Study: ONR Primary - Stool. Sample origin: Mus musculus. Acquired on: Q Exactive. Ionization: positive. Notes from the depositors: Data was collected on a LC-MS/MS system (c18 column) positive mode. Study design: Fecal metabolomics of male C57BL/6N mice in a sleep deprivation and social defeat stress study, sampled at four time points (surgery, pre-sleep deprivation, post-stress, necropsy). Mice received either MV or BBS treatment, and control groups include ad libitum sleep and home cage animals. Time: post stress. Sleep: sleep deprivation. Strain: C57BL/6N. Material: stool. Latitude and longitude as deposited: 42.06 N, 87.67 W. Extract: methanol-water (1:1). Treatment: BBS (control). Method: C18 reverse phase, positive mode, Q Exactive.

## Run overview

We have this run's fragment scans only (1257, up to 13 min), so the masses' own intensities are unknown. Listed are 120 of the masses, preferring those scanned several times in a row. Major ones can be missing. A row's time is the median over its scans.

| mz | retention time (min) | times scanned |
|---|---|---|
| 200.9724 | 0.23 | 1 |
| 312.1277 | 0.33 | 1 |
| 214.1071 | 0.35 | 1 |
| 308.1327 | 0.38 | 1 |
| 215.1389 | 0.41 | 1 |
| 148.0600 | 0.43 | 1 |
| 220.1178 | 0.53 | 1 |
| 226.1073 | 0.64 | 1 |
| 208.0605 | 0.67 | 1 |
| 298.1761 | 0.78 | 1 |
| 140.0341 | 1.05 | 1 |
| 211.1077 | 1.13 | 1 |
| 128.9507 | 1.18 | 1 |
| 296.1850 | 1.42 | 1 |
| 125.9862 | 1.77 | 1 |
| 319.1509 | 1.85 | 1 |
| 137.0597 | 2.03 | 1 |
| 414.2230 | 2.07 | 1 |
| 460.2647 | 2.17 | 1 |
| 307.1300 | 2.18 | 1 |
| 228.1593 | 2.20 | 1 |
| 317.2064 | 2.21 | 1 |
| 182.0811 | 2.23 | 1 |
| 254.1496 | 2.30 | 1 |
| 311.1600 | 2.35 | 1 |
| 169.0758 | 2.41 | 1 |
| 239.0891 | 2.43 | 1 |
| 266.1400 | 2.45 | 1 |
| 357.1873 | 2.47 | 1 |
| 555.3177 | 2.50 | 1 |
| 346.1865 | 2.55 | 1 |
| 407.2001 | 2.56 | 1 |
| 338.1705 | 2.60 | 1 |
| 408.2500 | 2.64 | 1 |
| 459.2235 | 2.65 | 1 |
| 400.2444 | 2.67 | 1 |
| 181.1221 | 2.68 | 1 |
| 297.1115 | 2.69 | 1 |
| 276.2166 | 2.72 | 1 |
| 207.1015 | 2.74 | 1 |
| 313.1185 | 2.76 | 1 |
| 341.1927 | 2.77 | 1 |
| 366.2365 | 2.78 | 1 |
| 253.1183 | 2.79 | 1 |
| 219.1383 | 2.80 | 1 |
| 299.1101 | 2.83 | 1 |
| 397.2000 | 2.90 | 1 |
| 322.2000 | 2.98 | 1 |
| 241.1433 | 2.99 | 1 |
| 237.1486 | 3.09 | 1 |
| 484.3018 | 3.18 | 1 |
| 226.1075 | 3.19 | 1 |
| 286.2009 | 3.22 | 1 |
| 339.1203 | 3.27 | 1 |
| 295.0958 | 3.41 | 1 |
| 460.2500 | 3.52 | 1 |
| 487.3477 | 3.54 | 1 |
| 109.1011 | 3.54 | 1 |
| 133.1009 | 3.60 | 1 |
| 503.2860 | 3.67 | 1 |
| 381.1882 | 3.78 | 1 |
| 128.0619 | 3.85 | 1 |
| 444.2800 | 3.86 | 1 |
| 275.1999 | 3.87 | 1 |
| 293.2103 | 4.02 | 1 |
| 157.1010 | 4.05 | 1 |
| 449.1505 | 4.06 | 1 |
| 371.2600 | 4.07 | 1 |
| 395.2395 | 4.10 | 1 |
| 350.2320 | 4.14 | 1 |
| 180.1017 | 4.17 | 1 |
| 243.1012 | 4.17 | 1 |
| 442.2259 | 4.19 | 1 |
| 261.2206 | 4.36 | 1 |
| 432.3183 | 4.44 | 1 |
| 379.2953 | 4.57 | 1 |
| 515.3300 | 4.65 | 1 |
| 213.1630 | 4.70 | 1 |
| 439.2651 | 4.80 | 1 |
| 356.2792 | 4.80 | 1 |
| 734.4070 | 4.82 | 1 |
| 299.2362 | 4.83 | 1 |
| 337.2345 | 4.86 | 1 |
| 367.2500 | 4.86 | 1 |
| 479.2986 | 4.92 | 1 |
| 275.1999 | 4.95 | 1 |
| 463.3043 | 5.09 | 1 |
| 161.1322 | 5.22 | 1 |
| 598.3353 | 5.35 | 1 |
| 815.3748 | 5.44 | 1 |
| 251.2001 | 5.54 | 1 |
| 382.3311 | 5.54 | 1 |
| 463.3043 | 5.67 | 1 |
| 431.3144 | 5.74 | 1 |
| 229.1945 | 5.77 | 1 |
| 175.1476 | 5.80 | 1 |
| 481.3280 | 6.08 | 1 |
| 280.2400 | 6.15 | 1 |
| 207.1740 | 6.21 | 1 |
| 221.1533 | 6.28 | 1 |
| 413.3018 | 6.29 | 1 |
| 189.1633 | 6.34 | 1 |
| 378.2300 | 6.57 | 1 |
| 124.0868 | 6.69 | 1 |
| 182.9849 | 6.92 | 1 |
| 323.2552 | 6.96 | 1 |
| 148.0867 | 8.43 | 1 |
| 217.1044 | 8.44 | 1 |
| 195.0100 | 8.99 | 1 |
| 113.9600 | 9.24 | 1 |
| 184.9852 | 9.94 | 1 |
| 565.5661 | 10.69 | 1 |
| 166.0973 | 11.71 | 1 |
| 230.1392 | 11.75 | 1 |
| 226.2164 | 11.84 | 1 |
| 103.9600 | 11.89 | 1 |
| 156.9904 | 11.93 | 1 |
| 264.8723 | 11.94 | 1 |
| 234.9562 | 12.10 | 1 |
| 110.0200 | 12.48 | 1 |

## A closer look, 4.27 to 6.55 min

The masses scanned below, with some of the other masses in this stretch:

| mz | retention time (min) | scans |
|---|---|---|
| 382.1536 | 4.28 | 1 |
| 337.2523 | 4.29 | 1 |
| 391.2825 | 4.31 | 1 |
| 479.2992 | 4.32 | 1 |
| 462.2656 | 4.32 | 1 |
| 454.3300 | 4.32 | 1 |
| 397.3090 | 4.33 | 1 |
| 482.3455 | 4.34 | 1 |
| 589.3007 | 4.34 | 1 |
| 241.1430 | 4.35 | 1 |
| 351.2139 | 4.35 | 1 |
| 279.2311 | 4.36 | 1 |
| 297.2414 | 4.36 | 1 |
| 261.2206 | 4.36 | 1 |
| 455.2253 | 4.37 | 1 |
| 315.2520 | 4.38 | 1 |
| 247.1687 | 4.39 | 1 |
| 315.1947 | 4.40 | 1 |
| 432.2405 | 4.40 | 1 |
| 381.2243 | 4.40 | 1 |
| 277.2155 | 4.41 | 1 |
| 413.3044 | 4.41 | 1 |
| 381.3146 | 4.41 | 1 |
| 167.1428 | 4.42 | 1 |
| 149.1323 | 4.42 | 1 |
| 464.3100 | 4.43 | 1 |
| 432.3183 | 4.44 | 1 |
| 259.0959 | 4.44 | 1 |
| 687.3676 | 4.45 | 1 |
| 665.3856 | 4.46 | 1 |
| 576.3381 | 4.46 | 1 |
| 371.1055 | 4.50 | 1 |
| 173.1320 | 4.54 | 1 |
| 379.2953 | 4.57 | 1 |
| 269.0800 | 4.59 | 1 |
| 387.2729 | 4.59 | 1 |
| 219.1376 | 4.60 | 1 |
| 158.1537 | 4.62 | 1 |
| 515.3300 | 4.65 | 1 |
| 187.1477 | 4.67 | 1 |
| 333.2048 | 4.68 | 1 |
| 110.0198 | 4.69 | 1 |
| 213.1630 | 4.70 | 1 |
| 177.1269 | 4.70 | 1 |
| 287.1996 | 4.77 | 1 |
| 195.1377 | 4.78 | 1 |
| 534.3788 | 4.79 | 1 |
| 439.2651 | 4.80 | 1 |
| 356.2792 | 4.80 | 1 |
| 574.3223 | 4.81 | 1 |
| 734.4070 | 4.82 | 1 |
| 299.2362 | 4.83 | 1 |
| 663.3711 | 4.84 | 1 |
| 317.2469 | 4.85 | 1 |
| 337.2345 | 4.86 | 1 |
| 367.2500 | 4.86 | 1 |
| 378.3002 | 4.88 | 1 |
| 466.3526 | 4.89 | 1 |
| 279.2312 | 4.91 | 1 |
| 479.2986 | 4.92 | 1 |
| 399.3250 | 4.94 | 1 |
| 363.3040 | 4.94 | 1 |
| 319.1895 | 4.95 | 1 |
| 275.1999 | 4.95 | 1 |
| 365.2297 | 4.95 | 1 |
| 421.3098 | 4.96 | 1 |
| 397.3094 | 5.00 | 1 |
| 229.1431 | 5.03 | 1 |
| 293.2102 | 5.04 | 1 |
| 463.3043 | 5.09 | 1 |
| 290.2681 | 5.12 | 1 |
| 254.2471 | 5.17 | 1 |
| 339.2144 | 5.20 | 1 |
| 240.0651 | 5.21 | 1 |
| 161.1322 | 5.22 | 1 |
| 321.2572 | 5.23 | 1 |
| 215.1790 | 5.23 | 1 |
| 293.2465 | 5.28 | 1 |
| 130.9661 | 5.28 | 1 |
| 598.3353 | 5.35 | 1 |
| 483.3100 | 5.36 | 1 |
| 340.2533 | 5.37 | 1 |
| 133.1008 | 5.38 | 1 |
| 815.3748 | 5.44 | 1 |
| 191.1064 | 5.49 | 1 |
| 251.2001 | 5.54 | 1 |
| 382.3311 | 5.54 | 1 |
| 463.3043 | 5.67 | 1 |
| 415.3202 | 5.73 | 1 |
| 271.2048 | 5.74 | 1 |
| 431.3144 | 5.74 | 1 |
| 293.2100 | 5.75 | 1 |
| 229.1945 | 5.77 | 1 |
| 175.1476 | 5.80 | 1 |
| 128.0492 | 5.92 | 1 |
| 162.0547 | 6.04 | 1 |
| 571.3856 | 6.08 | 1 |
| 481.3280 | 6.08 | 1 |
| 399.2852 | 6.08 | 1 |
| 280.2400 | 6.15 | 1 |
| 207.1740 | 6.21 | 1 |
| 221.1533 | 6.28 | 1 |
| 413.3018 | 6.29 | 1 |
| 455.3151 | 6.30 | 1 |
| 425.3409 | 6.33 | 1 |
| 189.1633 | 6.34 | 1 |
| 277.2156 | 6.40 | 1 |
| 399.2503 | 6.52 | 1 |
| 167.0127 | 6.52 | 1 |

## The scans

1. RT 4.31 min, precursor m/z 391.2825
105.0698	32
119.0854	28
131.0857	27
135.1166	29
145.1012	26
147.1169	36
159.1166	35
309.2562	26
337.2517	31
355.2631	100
Composition C24H39O4+; not identified further. Class: Steroids and steroid derivatives.
Annotated peaks: 105.0698 C8H9+; 119.0854 C9H11+; 131.0857 C10H11+; 135.1166 C10H15+; 145.1012 C11H13+; 147.1169 C11H15+; 159.1166 C12H15+; 309.2562 C23H33+; 337.2517 C24H33O+ loss of 3 H2O; 355.2631 C24H35O2+ loss of 2 H2O

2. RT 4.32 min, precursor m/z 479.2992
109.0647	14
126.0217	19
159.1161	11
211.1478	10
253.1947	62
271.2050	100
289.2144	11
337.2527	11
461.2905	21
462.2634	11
Ion C27H43O7+, likely [M+H]+ of C27H42O7; structure open. Class: Steroids and steroid derivatives.
Annotated peaks: 109.0647 C7H9O+; 159.1161 C12H15+; 211.1478 C16H19+; 253.1947 C19H25+; 271.2050 C19H27O+; 337.2527 C24H33O+; 461.2905 C27H41O6+ loss of H2O

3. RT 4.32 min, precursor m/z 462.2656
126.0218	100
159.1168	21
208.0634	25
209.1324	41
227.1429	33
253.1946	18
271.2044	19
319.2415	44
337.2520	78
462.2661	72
Ion formula probably C26H40NO4S+.
Annotated peaks: 126.0218 C2H8NO3S+; 159.1168 C12H15+; 208.0634 C7H14NO4S+; 209.1324 C16H17+; 227.1429 C16H19O+; 253.1946 C19H25+; 271.2044 C19H27O+; 319.2415 C24H31+; 337.2520 C24H33O+; 462.2661 C26H40NO4S+ (precursor)

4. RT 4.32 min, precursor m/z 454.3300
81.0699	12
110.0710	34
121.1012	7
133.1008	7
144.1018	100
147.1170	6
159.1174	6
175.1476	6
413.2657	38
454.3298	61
Small ions: 159.1174 C12H15+, 147.1170 C11H15+, 144.1018 C7H14NO2+, 133.1008 C10H13+, 121.1012 C9H13+, 110.0710 C5H8N3+, 81.0699 C6H9+.

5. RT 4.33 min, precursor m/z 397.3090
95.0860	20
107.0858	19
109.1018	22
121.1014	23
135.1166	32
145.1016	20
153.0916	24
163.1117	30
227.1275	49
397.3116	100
Composition C27H41O2+; not identified further.
Annotated peaks: 95.0860 C7H11+; 107.0858 C8H11+; 109.1018 C8H13+; 121.1014 C9H13+; 135.1166 C10H15+; 145.1016 C11H13+; 153.0916 C9H13O2+; 163.1117 C11H15O+; 397.3116 C27H41O2+ (precursor)

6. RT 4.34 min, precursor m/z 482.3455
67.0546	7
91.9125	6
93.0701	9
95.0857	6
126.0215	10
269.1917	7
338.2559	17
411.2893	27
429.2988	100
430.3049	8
Ion C27H48NO6+, likely [M+NH4]+ of C27H44O6; structure open. Class: Steroids and steroid derivatives.
Ranked candidates for C27H44O6 [M+NH4]+: Ecdysone, CC(C(O)CCC(C)(C)O)C1CCC2(O)C3=CC(=O)C4CC(O)C(O)CC4(C)C3CCC12C (0.13); CC(=CCCC(C)C1CCC2C3C(O)C(O)C4CC(O)CCC4(C)C3CC(O)C12C)C(=O)O (0.04); CC(CCCC(C)C1CCC2C3C(CCC12C)C1(C)CCC(O)(O)CC1=CC3(O)O)C(=O)O (0.03); other (0.80)
Annotated peaks: 67.0546 C5H7+; 93.0701 C7H9+; 95.0857 C7H11+; 411.2893 C27H39O3+; 429.2988 C27H41O4+ loss of 2 H2O + NH3

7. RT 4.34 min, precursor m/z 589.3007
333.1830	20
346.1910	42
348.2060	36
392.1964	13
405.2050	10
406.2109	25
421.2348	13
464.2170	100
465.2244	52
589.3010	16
Ion C33H41N4O6+, likely [M+H]+ of C33H40N4O6; structure open. Class: Tetrapyrroles and derivatives.
Ranked candidates for C33H40N4O6 [M+H]+: CC=C1C(=CC2=NC(=Cc3[nH]c(CC4NC(=O)C(CC)=C4C)c(C)c3CCC(=O)O)C(CCC(=O)O)=C2C)NC(=O)C1C (in silico) (0.10); other (0.90)
Annotated peaks: 346.1910 C22H24N3O+; 348.2060 C22H26N3O+; 392.1964 C23H26N3O3+; 405.2050 C26H29O4+; 406.2109 C24H28N3O3+; 421.2348 C22H33N2O6+; 464.2170 C26H30N3O5+; 465.2244 C26H31N3O5+•; 589.3010 C33H41N4O6+ (precursor)

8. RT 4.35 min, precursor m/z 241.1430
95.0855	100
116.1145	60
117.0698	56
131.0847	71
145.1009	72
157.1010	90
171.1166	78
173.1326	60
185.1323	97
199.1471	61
Composition C13H21O4+; not identified further. A better scan would help confirm this.

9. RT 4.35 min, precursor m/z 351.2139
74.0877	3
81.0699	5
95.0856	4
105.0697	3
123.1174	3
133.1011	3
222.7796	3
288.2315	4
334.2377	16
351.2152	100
Small ions: 133.1011 C10H13+, 123.1174 C9H15+, 105.0697 C8H9+, 95.0856 C7H11+, 81.0699 C6H9+.

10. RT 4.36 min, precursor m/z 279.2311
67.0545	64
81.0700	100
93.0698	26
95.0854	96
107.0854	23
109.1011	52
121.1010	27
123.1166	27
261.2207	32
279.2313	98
Composition C18H31O2+; not identified further.
Annotated peaks: 67.0545 C5H7+; 81.0700 C6H9+; 93.0698 C7H9+; 95.0854 C7H11+; 107.0854 C8H11+; 109.1011 C8H13+; 121.1010 C9H13+; 123.1166 C9H15+; 261.2207 C18H29O+ loss of H2O; 279.2313 C18H31O2+ (precursor)

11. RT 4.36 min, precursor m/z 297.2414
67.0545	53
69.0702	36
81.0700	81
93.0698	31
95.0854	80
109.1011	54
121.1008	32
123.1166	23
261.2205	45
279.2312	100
A weak lead: FA 18:1;O2, C18H34O4, [M+H-H2O]+.
Annotated peaks: 67.0545 C5H7+; 69.0702 C5H9+; 81.0700 C6H9+; 93.0698 C7H9+; 95.0854 C7H11+; 109.1011 C8H13+; 121.1008 C9H13+; 123.1166 C9H15+; 261.2205 C18H29O+ loss of 2 H2O; 279.2312 C18H31O2+ loss of H2O

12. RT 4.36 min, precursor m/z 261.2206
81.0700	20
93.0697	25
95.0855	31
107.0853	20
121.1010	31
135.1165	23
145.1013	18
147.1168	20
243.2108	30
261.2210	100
Composition C18H29O+; not identified further. Class: Fatty Acyls.
Annotated peaks: 81.0700 C6H9+; 93.0697 C7H9+; 95.0855 C7H11+; 107.0853 C8H11+; 121.1010 C9H13+; 135.1165 C10H15+; 145.1013 C11H13+; 147.1168 C11H15+; 243.2108 C18H27+ loss of H2O; 261.2210 C18H29O+ (precursor)

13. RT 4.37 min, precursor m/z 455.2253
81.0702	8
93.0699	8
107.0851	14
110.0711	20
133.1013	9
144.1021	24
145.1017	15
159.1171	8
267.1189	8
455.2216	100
Small ions: 159.1171 C12H15+, 145.1017 C11H13+, 144.1021 C7H14NO2+, 133.1013 C10H13+, 110.0711 C5H8N3+, 107.0851 C8H11+, 93.0699 C7H9+, 81.0702 C6H9+.

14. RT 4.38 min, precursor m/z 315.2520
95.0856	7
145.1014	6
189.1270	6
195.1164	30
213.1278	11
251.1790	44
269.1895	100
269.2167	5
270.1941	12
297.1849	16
Ion formula probably C18H35O4+. Another ion of the same compound would help confirm this. Much of the strong signal is not assigned to this ion.

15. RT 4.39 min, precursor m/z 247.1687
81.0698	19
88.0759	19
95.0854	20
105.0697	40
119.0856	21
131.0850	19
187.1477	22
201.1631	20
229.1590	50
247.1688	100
Losses from the precursor: H2O to 229.1590, CH2O2 to 201.1631, C2H4O2 to 187.1477. Small ions: 131.0850 C10H11+, 119.0856 C9H11+, 105.0697 C8H9+, 95.0854 C7H11+, 81.0698 C6H9+.

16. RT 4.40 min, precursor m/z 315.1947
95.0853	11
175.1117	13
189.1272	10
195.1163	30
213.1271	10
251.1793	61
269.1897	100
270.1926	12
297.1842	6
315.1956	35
Composition C20H27O3+; not identified further. Class: Prenol lipids.
Annotated peaks: 95.0853 C7H11+; 175.1117 C12H15O+; 189.1272 C13H17O+; 195.1163 C15H15+; 213.1271 C15H17O+; 251.1793 C19H23+ loss of CH2O2 + H2O; 269.1897 C19H25O+ loss of CH2O2; 297.1842 C20H25O2+ loss of H2O; 315.1956 C20H27O3+ (precursor)

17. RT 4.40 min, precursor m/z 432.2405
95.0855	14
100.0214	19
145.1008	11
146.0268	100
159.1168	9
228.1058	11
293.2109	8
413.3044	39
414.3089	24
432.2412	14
Ion formula probably C21H38NO6S+. A better scan would help confirm this.
Annotated peaks: 95.0855 C7H11+; 100.0214 C4H6NS+; 145.1008 C11H13+; 146.0268 C5H8NO2S+; 159.1168 C12H15+; 228.1058 C11H18NO2S+; 293.2109 C18H29O3+; 432.2412 C21H38NO6S+ (precursor)

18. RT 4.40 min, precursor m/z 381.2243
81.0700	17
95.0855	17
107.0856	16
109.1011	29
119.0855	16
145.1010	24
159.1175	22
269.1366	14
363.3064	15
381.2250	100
Small ions: 145.1010 C11H13+, 119.0855 C9H11+, 109.1011 C8H13+, 107.0856 C8H11+, 95.0855 C7H11+, 81.0700 C6H9+.

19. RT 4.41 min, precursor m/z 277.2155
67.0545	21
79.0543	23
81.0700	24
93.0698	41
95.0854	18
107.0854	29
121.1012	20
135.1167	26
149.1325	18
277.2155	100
Composition C18H29O2+; not identified further.
Annotated peaks: 67.0545 C5H7+; 79.0543 C6H7+; 81.0700 C6H9+; 93.0698 C7H9+; 95.0854 C7H11+; 107.0854 C8H11+; 121.1012 C9H13+; 135.1167 C10H15+; 149.1325 C11H17+; 277.2155 C18H29O2+ (precursor)

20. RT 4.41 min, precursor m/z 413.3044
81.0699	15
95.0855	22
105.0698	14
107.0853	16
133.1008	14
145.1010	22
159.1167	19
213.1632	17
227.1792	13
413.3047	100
Composition C27H41O3+; not identified further. Class: Steroids and steroid derivatives.
Annotated peaks: 81.0699 C6H9+; 95.0855 C7H11+; 105.0698 C8H9+; 107.0853 C8H11+; 133.1008 C10H13+; 145.1010 C11H13+; 159.1167 C12H15+; 213.1632 C16H21+; 227.1792 C17H23+; 413.3047 C27H41O3+ (precursor)

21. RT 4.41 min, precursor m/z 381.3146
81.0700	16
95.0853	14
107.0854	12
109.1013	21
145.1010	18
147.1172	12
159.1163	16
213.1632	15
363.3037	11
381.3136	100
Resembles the [M+H-H2O]+ spectrum of 24-oxocholesterol (LMST01010133) (CC(C)C(=O)CCC(C)C1CCC2C3CC=C4CC(O)CCC4(C)C3CCC12C, m/z 383.3308); the precursor differs by -H2. Ion formula C27H41O+. The formula is firmer than the structure.
Annotated peaks: 81.0700 C6H9+; 95.0853 C7H11+; 107.0854 C8H11+; 109.1013 C8H13+; 145.1010 C11H13+; 147.1172 C11H15+; 159.1163 C12H15+; 213.1632 C16H21+; 363.3037 C27H39+ loss of H2O; 381.3136 C27H41O+ (precursor)

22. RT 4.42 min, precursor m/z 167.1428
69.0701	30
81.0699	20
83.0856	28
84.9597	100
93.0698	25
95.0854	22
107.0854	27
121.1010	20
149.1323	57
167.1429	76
Composition C11H19O+; not identified further.
Annotated peaks: 69.0701 C5H9+ loss of C6H10O; 81.0699 C6H9+ loss of C5H10O; 83.0856 C6H11+ loss of C5H8O; 93.0698 C7H9+ loss of C4H10O; 95.0854 C7H11+ loss of C4H8O; 107.0854 C8H11+ loss of C3H8O; 121.1010 C9H13+ loss of C2H6O; 149.1323 C11H17+ loss of H2O; 167.1429 C11H19O+ (precursor)

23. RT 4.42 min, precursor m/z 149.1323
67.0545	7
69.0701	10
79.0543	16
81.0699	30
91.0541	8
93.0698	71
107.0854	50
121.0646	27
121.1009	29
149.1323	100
Composition C11H17+; not identified further.
Annotated peaks: 67.0545 C5H7+ loss of C6H10; 69.0701 C5H9+ loss of C6H8; 79.0543 C6H7+ loss of C5H10; 81.0699 C6H9+ loss of C5H8; 91.0541 C7H7+ loss of C4H10; 93.0698 C7H9+ loss of C4H8; 107.0854 C8H11+ loss of C3H6; 121.1009 C9H13+ loss of C2H4; 149.1323 C11H17+ (precursor)

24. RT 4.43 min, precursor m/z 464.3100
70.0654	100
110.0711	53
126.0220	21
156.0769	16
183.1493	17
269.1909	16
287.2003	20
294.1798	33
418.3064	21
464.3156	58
Losses from the precursor: CH2O2 to 418.3064. Small ions: 110.0711 C5H8N3+, 70.0654 C4H8N+. Ranked ion formulas (unconfirmed): C25H42N3O5+ 0.31.

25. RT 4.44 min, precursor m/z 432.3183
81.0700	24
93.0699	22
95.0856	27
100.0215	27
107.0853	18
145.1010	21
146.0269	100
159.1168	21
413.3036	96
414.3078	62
Composition C27H43O4+; not identified further. What was isolated is the M+1 isotope of that ion.

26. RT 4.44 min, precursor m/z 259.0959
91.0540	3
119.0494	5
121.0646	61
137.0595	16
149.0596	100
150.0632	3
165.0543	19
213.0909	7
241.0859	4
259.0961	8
Composition C15H15O4+; not identified further. Class: Stilbenes.
Annotated peaks: 119.0494 C8H7O+; 121.0646 C8H9O+; 137.0595 C8H9O2+; 149.0596 C9H9O2+; 165.0543 C9H9O3+ loss of C6H6O; 213.0909 C14H13O2+ loss of CH2O2; 259.0961 C15H15O4+ (precursor)

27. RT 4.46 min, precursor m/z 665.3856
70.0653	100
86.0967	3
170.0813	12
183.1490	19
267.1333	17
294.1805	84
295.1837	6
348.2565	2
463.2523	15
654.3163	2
Small ions: 170.0813 C8H12NO3+, 70.0653 C4H8N+.

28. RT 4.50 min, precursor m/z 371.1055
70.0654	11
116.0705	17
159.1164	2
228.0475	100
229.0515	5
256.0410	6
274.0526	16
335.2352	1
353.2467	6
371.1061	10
Composition C19H19N2O4S+; not identified further. Class: Carboxylic acids and derivatives.
Annotated peaks: 70.0654 C4H8N+; 116.0705 C5H10NO2+; 228.0475 C13H10NOS+; 274.0526 C14H12NO3S+ loss of C5H7NO; 371.1061 C19H19N2O4S+ (precursor)

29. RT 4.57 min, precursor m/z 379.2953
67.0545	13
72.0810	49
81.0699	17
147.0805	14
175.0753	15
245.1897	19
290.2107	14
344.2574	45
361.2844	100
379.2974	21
Ion C22H39N2O3+, likely [M+H]+ of C22H38N2O3; structure open.
Annotated peaks: 67.0545 C5H7+; 72.0810 C4H10N+; 81.0699 C6H9+; 147.0805 C10H11O+; 175.0753 C11H11O2+; 245.1897 C17H25O+; 290.2107 C18H28NO2+ loss of C4H11NO; 344.2574 C22H34NO2+ loss of H2O + NH3; 361.2844 C22H37N2O2+ loss of H2O; 379.2974 C22H39N2O3+ (precursor)

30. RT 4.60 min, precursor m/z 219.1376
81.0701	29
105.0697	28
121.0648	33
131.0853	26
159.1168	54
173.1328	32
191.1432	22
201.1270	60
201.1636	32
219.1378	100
Composition C14H19O2+; not identified further.
Annotated peaks: 81.0701 C6H9+; 105.0697 C8H9+; 121.0648 C8H9O+ loss of C6H10O; 131.0853 C10H11+ loss of C4H8O2; 159.1168 C12H15+ loss of C2H4O2; 173.1328 C13H17+ loss of CH2O2; 191.1432 C13H19O+ loss of CO; 201.1270 C14H17O+ loss of H2O; 219.1378 C14H19O2+ (precursor)

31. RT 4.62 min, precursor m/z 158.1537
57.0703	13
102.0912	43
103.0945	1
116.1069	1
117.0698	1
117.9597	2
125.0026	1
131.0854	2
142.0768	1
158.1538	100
Ion C9H20NO+, likely [M+H]+ of C9H19NO; structure open.
Annotated peaks: 57.0703 C4H9+; 102.0912 C5H12NO+ loss of C4H8; 158.1538 C9H20NO+ (precursor)

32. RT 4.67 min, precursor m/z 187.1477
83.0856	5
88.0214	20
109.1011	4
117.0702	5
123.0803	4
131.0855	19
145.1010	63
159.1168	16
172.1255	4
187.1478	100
Composition C14H19+; not identified further.
Annotated peaks: 83.0856 C6H11+; 109.1011 C8H13+ loss of C6H6; 117.0702 C9H9+ loss of C5H10; 131.0855 C10H11+ loss of C4H8; 145.1010 C11H13+ loss of C3H6; 159.1168 C12H15+ loss of C2H4; 187.1478 C14H19+ (precursor)

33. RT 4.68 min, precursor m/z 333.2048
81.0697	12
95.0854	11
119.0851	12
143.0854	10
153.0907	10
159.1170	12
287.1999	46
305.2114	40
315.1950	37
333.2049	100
Composition C20H29O4+; not identified further.
Annotated peaks: 81.0697 C6H9+; 95.0854 C7H11+; 119.0851 C9H11+; 143.0854 C11H11+; 153.0907 C9H13O2+; 159.1170 C12H15+; 287.1999 C19H27O2+ loss of CH2O2; 305.2114 C19H29O3+ loss of CO; 315.1950 C20H27O3+ loss of H2O; 333.2049 C20H29O4+ (precursor)

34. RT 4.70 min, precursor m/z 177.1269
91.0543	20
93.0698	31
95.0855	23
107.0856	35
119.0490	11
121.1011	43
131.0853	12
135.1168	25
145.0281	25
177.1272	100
Composition C12H17O+; not identified further.
Annotated peaks: 91.0543 C7H7+ loss of C5H10O; 93.0698 C7H9+ loss of C5H8O; 95.0855 C7H11+ loss of C5H6O; 107.0856 C8H11+ loss of C4H6O; 119.0490 C8H7O+ loss of C4H10; 121.1011 C9H13+ loss of C3H4O; 131.0853 C10H11+ loss of C2H6O; 135.1168 C10H15+ loss of C2H2O; 177.1272 C12H17O+ (precursor)

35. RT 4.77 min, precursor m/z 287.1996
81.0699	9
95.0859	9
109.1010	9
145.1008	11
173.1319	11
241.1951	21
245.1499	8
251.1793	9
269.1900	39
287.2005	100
Composition C19H27O2+; not identified further.
Annotated peaks: 81.0699 C6H9+; 95.0859 C7H11+; 109.1010 C8H13+; 145.1008 C11H13+; 173.1319 C13H17+; 241.1951 C18H25+ loss of CH2O2; 251.1793 C19H23+ loss of 2 H2O; 269.1900 C19H25O+ loss of H2O; 287.2005 C19H27O2+ (precursor)

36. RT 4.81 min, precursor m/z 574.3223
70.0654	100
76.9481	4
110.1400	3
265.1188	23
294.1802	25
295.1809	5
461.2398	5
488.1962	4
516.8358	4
Small ions: 70.0654 C4H8N+.

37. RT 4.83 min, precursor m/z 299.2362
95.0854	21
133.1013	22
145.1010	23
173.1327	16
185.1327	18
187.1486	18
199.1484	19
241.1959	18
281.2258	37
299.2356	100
Composition C21H31O+; not identified further. Class: Steroids and steroid derivatives.
Annotated peaks: 95.0854 C7H11+; 133.1013 C10H13+; 145.1010 C11H13+; 173.1327 C13H17+; 185.1327 C14H17+; 187.1486 C14H19+; 199.1484 C15H19+; 241.1959 C18H25+ loss of C3H6O; 281.2258 C21H29+ loss of H2O; 299.2356 C21H31O+ (precursor)

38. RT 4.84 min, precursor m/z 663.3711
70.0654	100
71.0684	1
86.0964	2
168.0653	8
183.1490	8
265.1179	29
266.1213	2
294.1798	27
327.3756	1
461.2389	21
Small ions: 168.0653 C8H10NO3+, 70.0654 C4H8N+.

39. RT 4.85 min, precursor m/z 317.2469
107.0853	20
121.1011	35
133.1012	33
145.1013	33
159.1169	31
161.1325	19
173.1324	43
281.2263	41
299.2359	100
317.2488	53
Ion C21H33O2+, likely [M+H]+ of C21H32O2; structure open. Class: Steroids and steroid derivatives.
Ranked candidates for C21H32O2 [M+H]+: CC(=O)C1CCC2C3=C(CCC12C)C1(C)CCC(O)CC1CC3 (0.29); other (0.71)
Annotated peaks: 107.0853 C8H11+; 121.1011 C9H13+; 133.1012 C10H13+; 145.1013 C11H13+; 159.1169 C12H15+; 161.1325 C12H17+; 173.1324 C13H17+; 281.2263 C21H29+ loss of 2 H2O; 299.2359 C21H31O+ loss of H2O; 317.2488 C21H33O2+ (precursor)

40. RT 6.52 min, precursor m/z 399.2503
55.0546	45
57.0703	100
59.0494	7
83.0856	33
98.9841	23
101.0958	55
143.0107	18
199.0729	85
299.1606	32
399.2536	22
Composition C18H40O7P+; not identified further.
Annotated peaks: 55.0546 C4H7+; 57.0703 C4H9+; 59.0494 C3H7O+; 83.0856 C6H11+; 98.9841 H4O4P+; 101.0958 C6H13O+; 143.0107 C2H8O5P+; 199.0729 C6H16O5P+; 299.1606 C12H28O6P+; 399.2536 C18H40O7P+ (precursor)

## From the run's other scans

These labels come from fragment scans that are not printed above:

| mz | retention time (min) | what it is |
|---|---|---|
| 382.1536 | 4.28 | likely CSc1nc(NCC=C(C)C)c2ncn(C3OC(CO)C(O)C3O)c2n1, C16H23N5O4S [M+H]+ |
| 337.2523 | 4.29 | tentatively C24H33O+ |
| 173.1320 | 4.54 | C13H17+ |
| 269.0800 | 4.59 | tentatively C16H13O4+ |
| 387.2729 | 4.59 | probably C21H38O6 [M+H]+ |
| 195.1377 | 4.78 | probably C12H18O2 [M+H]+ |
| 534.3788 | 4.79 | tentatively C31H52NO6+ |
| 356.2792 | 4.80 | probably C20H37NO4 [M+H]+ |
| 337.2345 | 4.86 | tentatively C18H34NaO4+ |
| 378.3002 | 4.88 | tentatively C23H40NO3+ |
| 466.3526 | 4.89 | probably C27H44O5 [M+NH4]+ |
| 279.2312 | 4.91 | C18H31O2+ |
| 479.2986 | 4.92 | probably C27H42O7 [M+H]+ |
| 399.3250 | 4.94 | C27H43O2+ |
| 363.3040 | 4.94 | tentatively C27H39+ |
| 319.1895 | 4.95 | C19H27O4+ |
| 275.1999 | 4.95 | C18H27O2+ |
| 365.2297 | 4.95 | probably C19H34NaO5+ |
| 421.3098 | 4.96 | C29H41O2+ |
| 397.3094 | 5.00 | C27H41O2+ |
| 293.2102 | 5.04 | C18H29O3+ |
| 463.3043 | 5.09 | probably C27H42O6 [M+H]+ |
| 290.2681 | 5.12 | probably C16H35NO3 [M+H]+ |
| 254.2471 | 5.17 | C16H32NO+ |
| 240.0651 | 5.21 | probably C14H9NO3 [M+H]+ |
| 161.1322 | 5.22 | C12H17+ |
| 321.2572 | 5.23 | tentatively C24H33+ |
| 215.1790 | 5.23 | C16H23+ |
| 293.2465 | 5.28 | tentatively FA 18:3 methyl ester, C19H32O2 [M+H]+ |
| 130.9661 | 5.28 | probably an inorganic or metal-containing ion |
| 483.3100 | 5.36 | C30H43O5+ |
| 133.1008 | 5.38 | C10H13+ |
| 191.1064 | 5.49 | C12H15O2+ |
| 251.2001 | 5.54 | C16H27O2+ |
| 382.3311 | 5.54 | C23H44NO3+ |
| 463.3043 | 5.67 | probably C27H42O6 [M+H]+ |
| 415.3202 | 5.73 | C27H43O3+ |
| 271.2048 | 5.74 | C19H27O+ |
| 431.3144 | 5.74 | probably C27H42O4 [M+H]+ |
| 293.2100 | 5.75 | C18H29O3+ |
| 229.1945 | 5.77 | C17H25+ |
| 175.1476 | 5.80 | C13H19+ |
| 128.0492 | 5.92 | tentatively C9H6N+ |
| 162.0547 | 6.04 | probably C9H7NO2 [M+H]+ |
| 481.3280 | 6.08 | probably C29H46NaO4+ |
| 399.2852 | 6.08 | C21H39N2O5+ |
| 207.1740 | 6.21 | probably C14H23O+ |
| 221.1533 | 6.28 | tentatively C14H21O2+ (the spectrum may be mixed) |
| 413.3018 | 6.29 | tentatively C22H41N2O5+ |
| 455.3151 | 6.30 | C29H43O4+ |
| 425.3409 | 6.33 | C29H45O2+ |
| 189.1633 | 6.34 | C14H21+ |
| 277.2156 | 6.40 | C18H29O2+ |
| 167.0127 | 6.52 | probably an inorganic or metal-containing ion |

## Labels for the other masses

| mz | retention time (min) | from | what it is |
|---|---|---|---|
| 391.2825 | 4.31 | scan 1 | C24H39O4+ |
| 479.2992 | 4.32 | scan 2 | probably C27H42O7 [M+H]+ |
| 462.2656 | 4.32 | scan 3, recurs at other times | tentatively C26H40NO4S+ (perhaps background, or a peak's tail) |
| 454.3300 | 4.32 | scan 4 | unknown |
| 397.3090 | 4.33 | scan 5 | C27H41O2+ |
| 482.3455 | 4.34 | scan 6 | probably C27H44O6 [M+NH4]+ |
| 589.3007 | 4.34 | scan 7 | probably C33H40N4O6 [M+H]+ |
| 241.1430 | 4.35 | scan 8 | probably C13H21O4+ |
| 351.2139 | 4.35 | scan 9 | unknown |
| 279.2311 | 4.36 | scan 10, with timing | probably [M+H-2H2O]+ of the molecule that gives 297.2414 (tentatively FA 18:1;O2) |
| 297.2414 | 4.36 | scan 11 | tentatively FA 18:1;O2, C18H34O4 [M+H-H2O]+ |
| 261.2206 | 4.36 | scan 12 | C18H29O+ |
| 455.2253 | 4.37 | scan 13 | unknown |
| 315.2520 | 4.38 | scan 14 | tentatively C18H35O4+ (the spectrum may be mixed) |
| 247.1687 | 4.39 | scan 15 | unknown |
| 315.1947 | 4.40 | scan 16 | C20H27O3+ |
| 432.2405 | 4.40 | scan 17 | tentatively C21H38NO6S+ |
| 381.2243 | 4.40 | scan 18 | unknown |
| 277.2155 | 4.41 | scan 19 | C18H29O2+ |
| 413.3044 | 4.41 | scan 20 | C27H41O3+ |
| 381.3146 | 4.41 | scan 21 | C27H41O+ |
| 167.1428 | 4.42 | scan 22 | C11H19O+ |
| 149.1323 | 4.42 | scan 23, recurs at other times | C11H17+ (perhaps background, or a peak's tail) |
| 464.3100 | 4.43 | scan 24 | unknown |
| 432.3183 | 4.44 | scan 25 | perhaps an isotope peak of C27H43O4+ |
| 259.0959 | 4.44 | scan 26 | C15H15O4+ |
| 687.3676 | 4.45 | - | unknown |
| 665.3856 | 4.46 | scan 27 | unknown |
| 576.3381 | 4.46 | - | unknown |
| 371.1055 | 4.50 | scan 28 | C19H19N2O4S+ |
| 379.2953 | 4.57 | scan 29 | probably C22H38N2O3 [M+H]+ |
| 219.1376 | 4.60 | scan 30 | C14H19O2+ |
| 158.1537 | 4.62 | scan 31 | probably C9H19NO [M+H]+ |
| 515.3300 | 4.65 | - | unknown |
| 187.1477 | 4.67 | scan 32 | C14H19+ |
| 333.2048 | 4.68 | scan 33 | C20H29O4+ |
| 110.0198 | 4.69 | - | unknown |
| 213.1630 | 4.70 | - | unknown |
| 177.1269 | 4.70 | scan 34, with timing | probably [M+H-H2O]+ of the molecule that gives 195.1377 (C12H18O2) |
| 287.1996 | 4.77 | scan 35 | C19H27O2+ |
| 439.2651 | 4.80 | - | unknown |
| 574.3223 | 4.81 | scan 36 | unknown |
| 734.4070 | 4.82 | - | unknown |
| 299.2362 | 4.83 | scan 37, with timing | probably [M+H-H2O]+ of the molecule that gives 317.2469 (C21H32O2) |
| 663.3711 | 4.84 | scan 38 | unknown |
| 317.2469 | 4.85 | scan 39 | probably C21H32O2 [M+H]+ |
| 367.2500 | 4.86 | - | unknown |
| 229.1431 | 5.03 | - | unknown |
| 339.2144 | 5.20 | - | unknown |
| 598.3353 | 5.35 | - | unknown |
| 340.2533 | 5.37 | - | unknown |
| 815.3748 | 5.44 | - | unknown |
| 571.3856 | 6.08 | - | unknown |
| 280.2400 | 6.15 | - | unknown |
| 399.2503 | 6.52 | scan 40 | C18H40O7P+ |

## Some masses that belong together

- At 4.36 min, 2 masses probably come from one molecule, tentatively FA 18:1;O2 (C18H34O4): 297.2414 [M+H-H2O]+ and 279.2311 [M+H-2H2O]+.
- At 4.78 min, 2 masses probably come from one molecule, C12H18O2: 195.1377 [M+H]+ and 177.1269 [M+H-H2O]+.
- At 4.85 min, 2 masses probably come from one molecule, C21H32O2: 317.2469 [M+H]+ and 299.2362 [M+H-H2O]+.